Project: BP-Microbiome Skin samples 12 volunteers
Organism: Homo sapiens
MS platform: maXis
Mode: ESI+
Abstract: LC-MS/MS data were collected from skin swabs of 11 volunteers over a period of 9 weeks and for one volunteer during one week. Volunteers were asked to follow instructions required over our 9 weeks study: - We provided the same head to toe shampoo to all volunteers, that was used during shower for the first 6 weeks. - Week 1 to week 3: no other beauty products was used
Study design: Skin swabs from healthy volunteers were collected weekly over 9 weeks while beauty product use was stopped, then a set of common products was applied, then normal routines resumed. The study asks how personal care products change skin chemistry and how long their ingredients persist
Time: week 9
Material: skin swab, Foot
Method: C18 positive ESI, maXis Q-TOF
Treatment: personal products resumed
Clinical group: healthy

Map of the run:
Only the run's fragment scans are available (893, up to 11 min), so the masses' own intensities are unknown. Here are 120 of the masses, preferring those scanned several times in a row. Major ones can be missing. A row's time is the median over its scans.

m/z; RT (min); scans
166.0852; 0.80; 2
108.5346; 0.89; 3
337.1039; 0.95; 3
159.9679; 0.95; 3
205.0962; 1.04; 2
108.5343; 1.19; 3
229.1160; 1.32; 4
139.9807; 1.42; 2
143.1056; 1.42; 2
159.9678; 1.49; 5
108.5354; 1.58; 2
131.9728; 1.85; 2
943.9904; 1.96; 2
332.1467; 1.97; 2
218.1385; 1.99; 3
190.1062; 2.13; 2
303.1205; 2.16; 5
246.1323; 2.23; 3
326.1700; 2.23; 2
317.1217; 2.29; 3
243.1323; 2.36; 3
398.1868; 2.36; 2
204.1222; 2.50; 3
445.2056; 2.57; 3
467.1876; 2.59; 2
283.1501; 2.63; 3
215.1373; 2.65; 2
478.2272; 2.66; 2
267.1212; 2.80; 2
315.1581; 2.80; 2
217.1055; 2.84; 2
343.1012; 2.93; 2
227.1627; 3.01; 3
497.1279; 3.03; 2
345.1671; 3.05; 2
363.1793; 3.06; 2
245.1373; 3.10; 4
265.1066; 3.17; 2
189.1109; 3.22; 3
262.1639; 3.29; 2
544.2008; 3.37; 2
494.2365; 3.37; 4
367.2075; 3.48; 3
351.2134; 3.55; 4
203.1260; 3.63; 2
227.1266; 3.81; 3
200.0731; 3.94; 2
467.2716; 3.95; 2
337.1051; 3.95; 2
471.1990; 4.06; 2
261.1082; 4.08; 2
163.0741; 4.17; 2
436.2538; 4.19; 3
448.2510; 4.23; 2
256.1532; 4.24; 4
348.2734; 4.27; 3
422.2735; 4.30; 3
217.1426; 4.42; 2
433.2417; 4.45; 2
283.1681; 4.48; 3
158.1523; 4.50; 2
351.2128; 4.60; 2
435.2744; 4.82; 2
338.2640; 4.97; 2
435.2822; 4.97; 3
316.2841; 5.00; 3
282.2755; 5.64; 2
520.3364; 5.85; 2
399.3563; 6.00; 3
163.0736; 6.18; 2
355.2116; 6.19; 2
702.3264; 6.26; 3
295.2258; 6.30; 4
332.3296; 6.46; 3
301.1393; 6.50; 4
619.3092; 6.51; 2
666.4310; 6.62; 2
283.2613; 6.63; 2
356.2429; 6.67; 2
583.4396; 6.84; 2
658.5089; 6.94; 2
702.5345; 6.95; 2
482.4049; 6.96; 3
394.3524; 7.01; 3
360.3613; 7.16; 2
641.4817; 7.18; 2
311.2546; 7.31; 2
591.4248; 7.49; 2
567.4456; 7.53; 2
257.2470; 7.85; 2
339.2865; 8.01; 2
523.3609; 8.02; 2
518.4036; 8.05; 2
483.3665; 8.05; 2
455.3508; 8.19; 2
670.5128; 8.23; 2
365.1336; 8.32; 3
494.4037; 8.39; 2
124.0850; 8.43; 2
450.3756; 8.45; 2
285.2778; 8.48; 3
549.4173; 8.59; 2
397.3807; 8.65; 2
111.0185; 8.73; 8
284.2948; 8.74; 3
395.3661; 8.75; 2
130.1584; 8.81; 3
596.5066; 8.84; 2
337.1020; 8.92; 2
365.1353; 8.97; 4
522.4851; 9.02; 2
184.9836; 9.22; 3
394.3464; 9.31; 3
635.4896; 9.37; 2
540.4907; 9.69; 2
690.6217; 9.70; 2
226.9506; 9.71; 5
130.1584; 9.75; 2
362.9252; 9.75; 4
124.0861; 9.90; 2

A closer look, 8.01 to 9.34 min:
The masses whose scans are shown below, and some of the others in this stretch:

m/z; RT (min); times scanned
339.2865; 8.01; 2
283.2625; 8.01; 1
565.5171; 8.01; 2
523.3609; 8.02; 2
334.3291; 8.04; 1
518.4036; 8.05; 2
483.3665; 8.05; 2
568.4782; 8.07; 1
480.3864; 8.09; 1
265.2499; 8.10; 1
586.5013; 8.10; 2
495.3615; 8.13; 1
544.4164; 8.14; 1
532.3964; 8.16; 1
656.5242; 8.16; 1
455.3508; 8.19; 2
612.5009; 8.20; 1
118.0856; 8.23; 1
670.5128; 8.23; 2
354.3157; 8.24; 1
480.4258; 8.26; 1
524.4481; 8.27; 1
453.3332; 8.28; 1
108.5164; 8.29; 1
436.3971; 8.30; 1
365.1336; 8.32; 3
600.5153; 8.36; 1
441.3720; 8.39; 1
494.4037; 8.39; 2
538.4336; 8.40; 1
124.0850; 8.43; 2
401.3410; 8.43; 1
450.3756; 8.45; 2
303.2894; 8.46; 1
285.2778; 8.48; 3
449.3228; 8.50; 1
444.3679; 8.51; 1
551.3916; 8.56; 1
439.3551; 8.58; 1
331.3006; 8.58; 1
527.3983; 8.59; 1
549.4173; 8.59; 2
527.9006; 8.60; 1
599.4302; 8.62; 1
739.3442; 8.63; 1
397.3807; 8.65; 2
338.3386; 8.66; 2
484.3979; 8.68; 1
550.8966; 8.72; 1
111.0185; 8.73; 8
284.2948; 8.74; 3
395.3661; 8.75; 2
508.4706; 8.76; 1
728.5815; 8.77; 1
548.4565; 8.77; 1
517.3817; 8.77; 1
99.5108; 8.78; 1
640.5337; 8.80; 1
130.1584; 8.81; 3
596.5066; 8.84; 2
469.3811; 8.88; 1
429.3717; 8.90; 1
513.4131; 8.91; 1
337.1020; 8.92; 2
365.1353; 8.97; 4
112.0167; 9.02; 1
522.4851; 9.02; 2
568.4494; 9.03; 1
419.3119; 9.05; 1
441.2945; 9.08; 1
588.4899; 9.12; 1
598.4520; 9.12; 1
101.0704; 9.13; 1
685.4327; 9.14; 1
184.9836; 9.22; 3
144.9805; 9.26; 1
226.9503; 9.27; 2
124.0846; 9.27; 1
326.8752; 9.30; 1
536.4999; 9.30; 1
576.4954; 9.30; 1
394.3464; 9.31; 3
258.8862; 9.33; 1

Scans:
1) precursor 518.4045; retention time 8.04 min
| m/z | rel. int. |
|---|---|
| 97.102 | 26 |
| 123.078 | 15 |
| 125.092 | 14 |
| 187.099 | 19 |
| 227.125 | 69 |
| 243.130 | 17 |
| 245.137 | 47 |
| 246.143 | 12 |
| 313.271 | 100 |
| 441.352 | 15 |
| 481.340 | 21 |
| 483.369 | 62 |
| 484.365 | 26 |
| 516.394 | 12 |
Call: Tentative composition C28H56NO7+.
Annotated peaks:
484.365: C27H50NO6+
483.369: C28H51O6+ (H2O + NH3 lost)
313.271: C19H37O3+
245.137: C12H21O5+
97.102: C7H13+

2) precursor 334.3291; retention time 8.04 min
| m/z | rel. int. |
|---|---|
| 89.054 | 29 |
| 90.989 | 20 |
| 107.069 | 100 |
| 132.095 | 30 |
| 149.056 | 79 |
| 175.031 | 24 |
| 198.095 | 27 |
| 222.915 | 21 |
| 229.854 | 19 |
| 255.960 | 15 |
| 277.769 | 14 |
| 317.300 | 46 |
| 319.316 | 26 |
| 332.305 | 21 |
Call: Tentative composition C19H44NO3+. A better scan would help confirm this. Much of the strong signal is not assigned to this ion.

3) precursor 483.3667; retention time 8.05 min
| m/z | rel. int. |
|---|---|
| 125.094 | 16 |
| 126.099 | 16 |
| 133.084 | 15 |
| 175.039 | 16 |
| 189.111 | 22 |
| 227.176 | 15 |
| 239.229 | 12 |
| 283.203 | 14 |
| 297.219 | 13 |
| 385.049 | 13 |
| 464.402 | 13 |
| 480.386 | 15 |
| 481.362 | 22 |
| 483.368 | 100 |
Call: Tentative composition C28H51O6+. Possibly formed in the source. Much of the strong signal is not assigned to this ion.

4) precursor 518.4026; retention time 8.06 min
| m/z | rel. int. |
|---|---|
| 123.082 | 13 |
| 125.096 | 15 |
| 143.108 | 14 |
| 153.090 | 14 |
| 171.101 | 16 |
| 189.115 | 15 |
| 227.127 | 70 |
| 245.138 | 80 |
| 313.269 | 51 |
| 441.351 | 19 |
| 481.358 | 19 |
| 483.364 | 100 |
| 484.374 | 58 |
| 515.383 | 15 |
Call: Tentative composition C28H56NO7+.
Annotated peaks:
483.364: C28H51O6+ (H2O + NH3 lost)
245.138: C12H21O5+
227.127: C12H19O4+
171.101: C9H15O3+
153.090: C9H13O2+
143.108: C8H15O2+
125.096: C8H13O+
123.082: C8H11O+

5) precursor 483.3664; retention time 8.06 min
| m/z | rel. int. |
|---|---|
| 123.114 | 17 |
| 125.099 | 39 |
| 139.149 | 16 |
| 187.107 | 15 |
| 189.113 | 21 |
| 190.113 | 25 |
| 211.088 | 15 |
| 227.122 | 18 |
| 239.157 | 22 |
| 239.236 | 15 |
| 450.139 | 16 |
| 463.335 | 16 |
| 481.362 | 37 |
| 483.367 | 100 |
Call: Tentative composition C28H51O6+. Possibly formed in the source. Much of the strong signal is not assigned to this ion.

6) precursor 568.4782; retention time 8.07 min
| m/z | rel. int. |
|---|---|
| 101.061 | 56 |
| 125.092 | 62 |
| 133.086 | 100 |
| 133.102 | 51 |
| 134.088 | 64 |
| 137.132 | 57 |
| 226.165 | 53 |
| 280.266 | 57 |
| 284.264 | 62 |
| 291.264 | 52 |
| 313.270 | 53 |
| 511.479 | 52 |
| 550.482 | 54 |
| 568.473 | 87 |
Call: Ion formula C30H66NO8+; adduct and structure open. A better scan would help confirm this. Much of the strong signal is not assigned to this ion.

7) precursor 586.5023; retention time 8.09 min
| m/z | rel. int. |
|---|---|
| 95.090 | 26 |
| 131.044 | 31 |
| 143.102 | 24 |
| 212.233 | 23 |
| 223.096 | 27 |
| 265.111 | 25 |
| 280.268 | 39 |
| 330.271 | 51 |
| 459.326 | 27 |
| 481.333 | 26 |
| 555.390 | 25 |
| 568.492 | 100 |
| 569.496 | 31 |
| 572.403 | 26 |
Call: Tentative composition C34H68NO6+. Much of the strong signal is not assigned to this ion.

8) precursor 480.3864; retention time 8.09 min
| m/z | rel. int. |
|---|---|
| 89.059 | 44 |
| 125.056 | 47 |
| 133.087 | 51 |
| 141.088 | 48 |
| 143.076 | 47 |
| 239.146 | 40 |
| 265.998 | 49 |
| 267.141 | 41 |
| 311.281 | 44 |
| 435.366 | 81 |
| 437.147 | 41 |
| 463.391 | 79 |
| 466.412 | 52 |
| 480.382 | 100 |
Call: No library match. No confident formula. Mass differences fit CH3NO to 435.366. By mass alone: 89.059 C4H9O2+.

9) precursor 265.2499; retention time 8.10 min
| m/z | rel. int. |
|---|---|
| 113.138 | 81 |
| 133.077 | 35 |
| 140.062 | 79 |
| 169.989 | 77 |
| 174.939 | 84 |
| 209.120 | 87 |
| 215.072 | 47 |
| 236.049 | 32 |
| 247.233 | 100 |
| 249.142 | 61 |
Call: Tentative composition C18H33O+. A better scan would help confirm this. Much of the strong signal is not assigned to this ion.

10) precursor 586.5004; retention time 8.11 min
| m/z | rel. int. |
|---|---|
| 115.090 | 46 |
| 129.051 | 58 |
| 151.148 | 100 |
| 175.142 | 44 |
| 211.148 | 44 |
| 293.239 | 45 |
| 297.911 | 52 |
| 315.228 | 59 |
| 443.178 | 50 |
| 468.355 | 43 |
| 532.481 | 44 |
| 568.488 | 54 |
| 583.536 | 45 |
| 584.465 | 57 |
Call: Tentative composition C34H68NO6+. A better scan would help confirm this. Much of the strong signal is not assigned to this ion.

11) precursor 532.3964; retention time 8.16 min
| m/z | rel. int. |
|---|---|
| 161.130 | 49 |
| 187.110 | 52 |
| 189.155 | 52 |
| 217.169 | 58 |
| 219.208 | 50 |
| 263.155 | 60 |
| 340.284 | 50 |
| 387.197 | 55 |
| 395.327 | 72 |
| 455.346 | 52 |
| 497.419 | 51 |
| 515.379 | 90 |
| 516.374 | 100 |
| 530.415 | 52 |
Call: Tentative composition C32H54NO5+. A better scan would help confirm this. Much of the strong signal is not assigned to this ion.

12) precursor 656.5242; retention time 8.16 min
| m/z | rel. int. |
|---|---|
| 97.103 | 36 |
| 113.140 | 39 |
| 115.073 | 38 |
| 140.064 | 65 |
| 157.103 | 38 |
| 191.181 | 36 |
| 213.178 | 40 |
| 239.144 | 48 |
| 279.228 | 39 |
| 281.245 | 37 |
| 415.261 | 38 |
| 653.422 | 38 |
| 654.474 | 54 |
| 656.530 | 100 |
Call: Tentative composition C34H74NO10+. A better scan would help confirm this. Much of the strong signal is not assigned to this ion.

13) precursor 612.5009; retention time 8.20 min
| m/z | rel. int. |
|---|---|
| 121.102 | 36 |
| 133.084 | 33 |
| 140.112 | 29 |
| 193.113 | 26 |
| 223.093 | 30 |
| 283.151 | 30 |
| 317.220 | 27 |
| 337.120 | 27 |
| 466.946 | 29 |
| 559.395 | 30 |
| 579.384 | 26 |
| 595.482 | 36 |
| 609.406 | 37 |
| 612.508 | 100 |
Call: Tentative composition C32H70NO9+. A better scan would help confirm this. Much of the strong signal is not assigned to this ion.

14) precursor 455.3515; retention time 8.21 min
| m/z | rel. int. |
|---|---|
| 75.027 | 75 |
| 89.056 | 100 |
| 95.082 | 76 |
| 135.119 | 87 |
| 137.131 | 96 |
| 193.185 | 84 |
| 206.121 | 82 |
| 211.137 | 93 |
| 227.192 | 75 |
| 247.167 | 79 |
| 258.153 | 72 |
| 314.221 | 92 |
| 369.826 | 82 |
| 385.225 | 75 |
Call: Tentative composition C30H47O3+. Much of the strong signal is not assigned to this ion.

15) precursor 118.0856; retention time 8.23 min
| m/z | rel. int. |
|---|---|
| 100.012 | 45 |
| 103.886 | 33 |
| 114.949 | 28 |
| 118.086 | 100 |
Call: Tentative composition C5H12NO2+.

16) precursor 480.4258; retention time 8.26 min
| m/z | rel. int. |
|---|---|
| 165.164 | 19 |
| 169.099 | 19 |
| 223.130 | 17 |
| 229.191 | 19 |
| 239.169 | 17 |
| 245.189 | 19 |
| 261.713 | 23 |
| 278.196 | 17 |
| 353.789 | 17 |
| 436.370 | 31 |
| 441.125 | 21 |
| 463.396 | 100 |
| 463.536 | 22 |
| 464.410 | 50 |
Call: Ion formula C26H58NO6+; adduct and structure open. A better scan would help confirm this. Much of the strong signal is not assigned to this ion.

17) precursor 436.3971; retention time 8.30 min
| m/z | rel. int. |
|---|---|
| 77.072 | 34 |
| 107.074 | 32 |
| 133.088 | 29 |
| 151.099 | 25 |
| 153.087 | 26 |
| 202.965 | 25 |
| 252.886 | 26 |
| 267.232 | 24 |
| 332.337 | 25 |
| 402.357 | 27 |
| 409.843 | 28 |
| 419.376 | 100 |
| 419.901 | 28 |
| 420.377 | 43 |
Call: Tentative composition C24H54NO5+. A better scan would help confirm this. Much of the strong signal is not assigned to this ion.

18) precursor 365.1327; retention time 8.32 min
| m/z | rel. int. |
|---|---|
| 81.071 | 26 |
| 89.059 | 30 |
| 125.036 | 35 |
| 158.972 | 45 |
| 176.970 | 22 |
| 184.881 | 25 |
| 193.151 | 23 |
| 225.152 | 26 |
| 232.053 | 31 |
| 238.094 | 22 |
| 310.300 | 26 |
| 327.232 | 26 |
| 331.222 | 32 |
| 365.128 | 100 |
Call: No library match. No confident formula. By mass alone: 89.059 C4H9O2+, 81.071 C6H9+.

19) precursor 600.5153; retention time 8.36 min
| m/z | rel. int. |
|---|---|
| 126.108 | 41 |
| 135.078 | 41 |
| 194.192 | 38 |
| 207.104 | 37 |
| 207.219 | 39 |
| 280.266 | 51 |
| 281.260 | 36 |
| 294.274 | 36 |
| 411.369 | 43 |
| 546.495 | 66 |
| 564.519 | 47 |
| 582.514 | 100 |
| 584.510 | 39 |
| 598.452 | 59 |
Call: Tentative composition C35H70NO6+. A better scan would help confirm this. Much of the strong signal is not assigned to this ion.

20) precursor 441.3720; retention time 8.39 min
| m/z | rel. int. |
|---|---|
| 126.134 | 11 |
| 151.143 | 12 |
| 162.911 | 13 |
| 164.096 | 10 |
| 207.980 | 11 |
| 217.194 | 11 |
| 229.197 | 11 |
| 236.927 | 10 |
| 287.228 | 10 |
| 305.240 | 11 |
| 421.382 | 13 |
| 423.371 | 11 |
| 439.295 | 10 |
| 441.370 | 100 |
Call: Tentative composition C30H49O2+. A better scan would help confirm this. Much of the strong signal is not assigned to this ion.

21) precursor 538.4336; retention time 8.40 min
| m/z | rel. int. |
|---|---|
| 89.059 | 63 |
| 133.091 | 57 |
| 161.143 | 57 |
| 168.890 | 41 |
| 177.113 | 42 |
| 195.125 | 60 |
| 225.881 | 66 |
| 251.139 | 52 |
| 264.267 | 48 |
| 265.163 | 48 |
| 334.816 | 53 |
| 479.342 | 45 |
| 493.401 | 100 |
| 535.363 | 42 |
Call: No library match. No confident formula. By mass alone: 89.059 C4H9O2+.

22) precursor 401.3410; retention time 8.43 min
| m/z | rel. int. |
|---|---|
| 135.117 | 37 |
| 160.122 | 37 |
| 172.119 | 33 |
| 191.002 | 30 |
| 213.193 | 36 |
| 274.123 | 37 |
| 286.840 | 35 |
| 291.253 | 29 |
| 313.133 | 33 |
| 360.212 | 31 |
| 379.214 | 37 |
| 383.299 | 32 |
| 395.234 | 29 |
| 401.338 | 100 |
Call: Tentative composition C27H45O2+. Much of the strong signal is not assigned to this ion.

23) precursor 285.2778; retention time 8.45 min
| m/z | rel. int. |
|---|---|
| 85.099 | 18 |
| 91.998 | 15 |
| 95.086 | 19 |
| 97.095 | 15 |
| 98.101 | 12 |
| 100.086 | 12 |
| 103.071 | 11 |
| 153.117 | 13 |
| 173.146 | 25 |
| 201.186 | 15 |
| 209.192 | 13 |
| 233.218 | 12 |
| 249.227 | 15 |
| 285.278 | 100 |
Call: Tentative composition C18H37O2+. Much of the strong signal is not assigned to this ion.

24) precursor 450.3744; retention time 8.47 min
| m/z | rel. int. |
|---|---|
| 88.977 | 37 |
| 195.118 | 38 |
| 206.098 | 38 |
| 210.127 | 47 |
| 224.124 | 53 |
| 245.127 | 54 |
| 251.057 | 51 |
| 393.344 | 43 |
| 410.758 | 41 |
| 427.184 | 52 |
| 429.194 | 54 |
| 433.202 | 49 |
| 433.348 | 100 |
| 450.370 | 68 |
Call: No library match. No confident formula. Mass differences fit NH3 to 433.348.

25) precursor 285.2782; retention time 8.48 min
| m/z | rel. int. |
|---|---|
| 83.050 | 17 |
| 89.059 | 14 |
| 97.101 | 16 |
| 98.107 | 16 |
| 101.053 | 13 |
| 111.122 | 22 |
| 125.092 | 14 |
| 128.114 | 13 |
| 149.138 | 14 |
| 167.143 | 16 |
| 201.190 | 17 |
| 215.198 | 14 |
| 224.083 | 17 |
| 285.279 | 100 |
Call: Ion formula C18H37O2+; adduct and structure open. A better scan would help confirm this. Much of the strong signal is not assigned to this ion.

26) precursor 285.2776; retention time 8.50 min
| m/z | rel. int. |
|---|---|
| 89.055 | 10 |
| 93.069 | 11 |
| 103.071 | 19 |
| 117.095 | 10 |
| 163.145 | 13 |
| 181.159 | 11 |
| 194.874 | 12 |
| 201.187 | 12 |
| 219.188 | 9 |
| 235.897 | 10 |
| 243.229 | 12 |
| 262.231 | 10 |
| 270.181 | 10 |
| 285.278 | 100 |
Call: Tentative composition C18H37O2+. A better scan would help confirm this.

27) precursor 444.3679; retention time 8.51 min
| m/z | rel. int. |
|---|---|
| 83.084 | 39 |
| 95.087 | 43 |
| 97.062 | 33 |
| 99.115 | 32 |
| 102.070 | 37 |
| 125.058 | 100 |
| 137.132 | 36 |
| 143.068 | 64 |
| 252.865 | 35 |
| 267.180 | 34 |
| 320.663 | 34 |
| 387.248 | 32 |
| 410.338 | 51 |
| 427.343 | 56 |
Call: Tentative composition C25H50NO5+. A better scan would help confirm this. Much of the strong signal is not assigned to this ion.

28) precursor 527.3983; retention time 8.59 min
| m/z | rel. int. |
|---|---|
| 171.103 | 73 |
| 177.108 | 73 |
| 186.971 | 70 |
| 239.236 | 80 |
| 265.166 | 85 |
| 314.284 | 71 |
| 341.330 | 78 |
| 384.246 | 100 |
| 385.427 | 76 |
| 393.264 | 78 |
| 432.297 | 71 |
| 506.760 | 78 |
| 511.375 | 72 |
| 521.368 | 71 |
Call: Tentative composition C30H55O7+. Another ion of the same compound would help confirm this. Much of the strong signal is not assigned to this ion.

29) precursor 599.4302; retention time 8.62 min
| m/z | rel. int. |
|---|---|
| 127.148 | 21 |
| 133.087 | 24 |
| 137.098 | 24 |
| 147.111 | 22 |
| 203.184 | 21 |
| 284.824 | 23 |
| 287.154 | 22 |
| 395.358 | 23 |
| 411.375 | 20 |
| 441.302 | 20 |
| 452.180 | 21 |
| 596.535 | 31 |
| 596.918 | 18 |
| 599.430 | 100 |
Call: Tentative composition C35H60NaO6+. Another ion of the same compound would help confirm this. Much of the strong signal is not assigned to this ion.

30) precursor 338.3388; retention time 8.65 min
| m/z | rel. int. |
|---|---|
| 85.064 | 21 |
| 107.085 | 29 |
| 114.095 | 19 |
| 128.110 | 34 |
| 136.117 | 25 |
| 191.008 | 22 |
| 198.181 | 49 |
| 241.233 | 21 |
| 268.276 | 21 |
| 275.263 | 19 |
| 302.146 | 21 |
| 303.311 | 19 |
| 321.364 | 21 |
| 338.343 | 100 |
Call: Ion formula C22H44NO+; adduct and structure open. A better scan would help confirm this. Much of the strong signal is not assigned to this ion.

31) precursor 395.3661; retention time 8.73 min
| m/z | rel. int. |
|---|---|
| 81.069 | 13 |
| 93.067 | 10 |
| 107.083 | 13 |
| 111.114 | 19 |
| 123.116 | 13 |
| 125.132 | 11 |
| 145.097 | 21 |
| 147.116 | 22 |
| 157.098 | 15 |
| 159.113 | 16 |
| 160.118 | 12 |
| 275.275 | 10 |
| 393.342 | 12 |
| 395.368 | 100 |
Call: Tentative composition C29H47+.

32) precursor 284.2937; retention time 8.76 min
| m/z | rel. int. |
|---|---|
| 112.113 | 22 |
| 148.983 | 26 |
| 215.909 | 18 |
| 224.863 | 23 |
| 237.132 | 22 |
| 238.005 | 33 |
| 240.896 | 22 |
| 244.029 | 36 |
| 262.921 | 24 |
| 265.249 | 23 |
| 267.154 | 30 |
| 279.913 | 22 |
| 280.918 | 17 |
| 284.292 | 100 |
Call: Tentative composition C18H38NO+. A better scan would help confirm this. Much of the strong signal is not assigned to this ion.

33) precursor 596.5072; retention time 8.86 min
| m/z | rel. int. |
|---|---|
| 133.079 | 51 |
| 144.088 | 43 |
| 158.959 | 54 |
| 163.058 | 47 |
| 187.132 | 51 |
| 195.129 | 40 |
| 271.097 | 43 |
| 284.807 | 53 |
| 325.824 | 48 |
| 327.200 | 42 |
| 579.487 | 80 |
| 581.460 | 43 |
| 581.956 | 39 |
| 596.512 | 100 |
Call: Ion formula C32H70NO8+; adduct and structure open. A better scan would help confirm this. Much of the strong signal is not assigned to this ion.

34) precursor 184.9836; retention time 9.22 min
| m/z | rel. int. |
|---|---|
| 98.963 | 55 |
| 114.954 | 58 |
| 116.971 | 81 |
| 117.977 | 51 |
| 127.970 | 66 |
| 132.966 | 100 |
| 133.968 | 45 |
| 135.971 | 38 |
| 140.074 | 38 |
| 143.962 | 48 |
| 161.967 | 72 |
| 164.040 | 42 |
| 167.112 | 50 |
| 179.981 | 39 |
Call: Likely inorganic or metal-containing ion. A better scan would help confirm this.

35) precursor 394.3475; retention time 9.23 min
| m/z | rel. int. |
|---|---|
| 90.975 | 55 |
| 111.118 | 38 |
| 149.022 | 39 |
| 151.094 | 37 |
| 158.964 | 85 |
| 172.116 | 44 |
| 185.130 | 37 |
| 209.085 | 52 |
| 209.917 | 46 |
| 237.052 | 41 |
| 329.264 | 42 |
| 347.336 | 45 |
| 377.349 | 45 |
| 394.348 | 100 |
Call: Ion formula C28H44N+; adduct and structure open. A better scan would help confirm this. Much of the strong signal is not assigned to this ion.

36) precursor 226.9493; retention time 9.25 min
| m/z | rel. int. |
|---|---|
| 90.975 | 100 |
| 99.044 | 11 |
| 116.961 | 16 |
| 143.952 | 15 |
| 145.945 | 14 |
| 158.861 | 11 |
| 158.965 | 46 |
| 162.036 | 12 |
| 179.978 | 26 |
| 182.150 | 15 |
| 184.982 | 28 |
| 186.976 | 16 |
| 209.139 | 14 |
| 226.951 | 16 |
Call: Likely salt cluster ion. A better scan would help confirm this.

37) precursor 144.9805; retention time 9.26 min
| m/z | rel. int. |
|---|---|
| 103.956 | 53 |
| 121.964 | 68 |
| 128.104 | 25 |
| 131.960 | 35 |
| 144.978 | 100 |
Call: Likely inorganic or metal-containing ion. A better scan would help confirm this.

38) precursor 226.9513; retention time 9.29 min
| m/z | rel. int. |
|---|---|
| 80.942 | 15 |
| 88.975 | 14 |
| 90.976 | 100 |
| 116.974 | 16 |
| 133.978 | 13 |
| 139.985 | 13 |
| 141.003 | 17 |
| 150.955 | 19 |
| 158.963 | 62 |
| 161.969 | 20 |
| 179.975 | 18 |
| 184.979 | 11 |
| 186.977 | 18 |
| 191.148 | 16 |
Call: Likely salt cluster ion. A better scan would help confirm this.

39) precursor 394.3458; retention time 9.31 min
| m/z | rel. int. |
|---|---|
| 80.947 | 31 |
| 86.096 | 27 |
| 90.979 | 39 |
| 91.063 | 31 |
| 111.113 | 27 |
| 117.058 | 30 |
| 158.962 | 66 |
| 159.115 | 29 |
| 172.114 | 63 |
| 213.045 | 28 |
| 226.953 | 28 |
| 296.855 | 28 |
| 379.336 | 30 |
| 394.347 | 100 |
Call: Ion formula C28H44N+; adduct and structure open. A better scan would help confirm this. Much of the strong signal is not assigned to this ion.

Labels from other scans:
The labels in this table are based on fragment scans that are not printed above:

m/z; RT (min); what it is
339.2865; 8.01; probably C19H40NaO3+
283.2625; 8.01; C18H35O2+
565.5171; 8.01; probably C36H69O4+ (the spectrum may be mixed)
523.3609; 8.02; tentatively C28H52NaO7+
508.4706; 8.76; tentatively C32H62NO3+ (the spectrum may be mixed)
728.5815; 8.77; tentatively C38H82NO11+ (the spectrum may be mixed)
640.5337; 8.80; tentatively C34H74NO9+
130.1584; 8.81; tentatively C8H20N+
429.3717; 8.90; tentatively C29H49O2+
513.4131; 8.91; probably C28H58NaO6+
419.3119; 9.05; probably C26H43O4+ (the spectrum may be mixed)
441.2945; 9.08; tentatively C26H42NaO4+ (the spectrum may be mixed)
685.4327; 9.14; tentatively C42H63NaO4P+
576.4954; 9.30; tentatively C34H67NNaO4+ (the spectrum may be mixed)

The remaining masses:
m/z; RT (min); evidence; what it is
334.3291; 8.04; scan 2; tentatively C19H44NO3+ (the spectrum may be mixed)
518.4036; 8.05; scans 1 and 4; tentatively C28H56NO7+
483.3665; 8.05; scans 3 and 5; tentatively C28H51O6+ (the spectrum may be mixed)
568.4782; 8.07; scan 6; probably C30H66NO8+ (the spectrum may be mixed)
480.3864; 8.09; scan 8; unlabelled
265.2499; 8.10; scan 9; tentatively C18H33O+ (the spectrum may be mixed)
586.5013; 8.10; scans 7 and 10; tentatively C34H68NO6+ (the spectrum may be mixed)
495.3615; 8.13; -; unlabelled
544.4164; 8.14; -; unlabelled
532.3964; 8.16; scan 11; tentatively C32H54NO5+ (the spectrum may be mixed)
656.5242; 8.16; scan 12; tentatively C34H74NO10+ (the spectrum may be mixed)
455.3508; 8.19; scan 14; tentatively C30H47O3+ (the spectrum may be mixed)
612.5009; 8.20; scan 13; tentatively C32H70NO9+ (the spectrum may be mixed)
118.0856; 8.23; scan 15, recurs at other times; tentatively C5H12NO2+ (perhaps background, or a peak's tail)
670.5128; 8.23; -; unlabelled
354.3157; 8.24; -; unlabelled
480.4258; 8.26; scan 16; probably C26H58NO6+ (the spectrum may be mixed)
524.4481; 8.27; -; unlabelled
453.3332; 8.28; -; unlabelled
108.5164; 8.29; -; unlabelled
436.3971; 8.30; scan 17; tentatively C24H54NO5+ (the spectrum may be mixed)
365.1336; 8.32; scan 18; unlabelled
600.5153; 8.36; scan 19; tentatively C35H70NO6+ (the spectrum may be mixed)
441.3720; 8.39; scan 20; tentatively C30H49O2+ (the spectrum may be mixed)
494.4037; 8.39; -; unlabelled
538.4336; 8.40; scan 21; unlabelled
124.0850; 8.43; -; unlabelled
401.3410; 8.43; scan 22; tentatively C27H45O2+ (the spectrum may be mixed)
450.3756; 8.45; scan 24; unlabelled
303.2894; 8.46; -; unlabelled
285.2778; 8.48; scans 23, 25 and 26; tentatively C18H37O2+ (the spectrum may be mixed)
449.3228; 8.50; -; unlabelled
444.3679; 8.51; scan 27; tentatively C25H50NO5+ (the spectrum may be mixed)
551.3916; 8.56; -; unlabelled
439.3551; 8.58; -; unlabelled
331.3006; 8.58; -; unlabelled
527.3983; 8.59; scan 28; tentatively C30H55O7+ (the spectrum may be mixed)
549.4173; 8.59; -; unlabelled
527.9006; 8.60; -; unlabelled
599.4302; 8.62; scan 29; tentatively C35H60NaO6+ (the spectrum may be mixed)
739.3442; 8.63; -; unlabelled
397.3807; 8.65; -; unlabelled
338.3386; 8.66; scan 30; probably C22H44NO+ (the spectrum may be mixed)
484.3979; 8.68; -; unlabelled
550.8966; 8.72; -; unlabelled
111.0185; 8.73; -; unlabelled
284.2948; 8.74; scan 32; tentatively C18H38NO+ (the spectrum may be mixed)
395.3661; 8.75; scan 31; tentatively C29H47+
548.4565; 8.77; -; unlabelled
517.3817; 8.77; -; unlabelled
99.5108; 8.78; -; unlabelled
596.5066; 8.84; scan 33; probably C32H70NO8+ (the spectrum may be mixed)
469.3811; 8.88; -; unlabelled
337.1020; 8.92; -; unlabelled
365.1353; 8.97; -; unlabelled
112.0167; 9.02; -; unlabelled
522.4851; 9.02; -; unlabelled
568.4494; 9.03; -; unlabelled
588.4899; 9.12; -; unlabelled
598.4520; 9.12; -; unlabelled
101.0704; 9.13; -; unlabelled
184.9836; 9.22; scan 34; probably an inorganic or metal-containing ion
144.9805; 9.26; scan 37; probably an inorganic or metal-containing ion
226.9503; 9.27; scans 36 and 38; probably a salt cluster ion
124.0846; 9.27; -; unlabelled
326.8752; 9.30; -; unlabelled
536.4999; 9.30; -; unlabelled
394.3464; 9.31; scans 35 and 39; probably C28H44N+ (the spectrum may be mixed)
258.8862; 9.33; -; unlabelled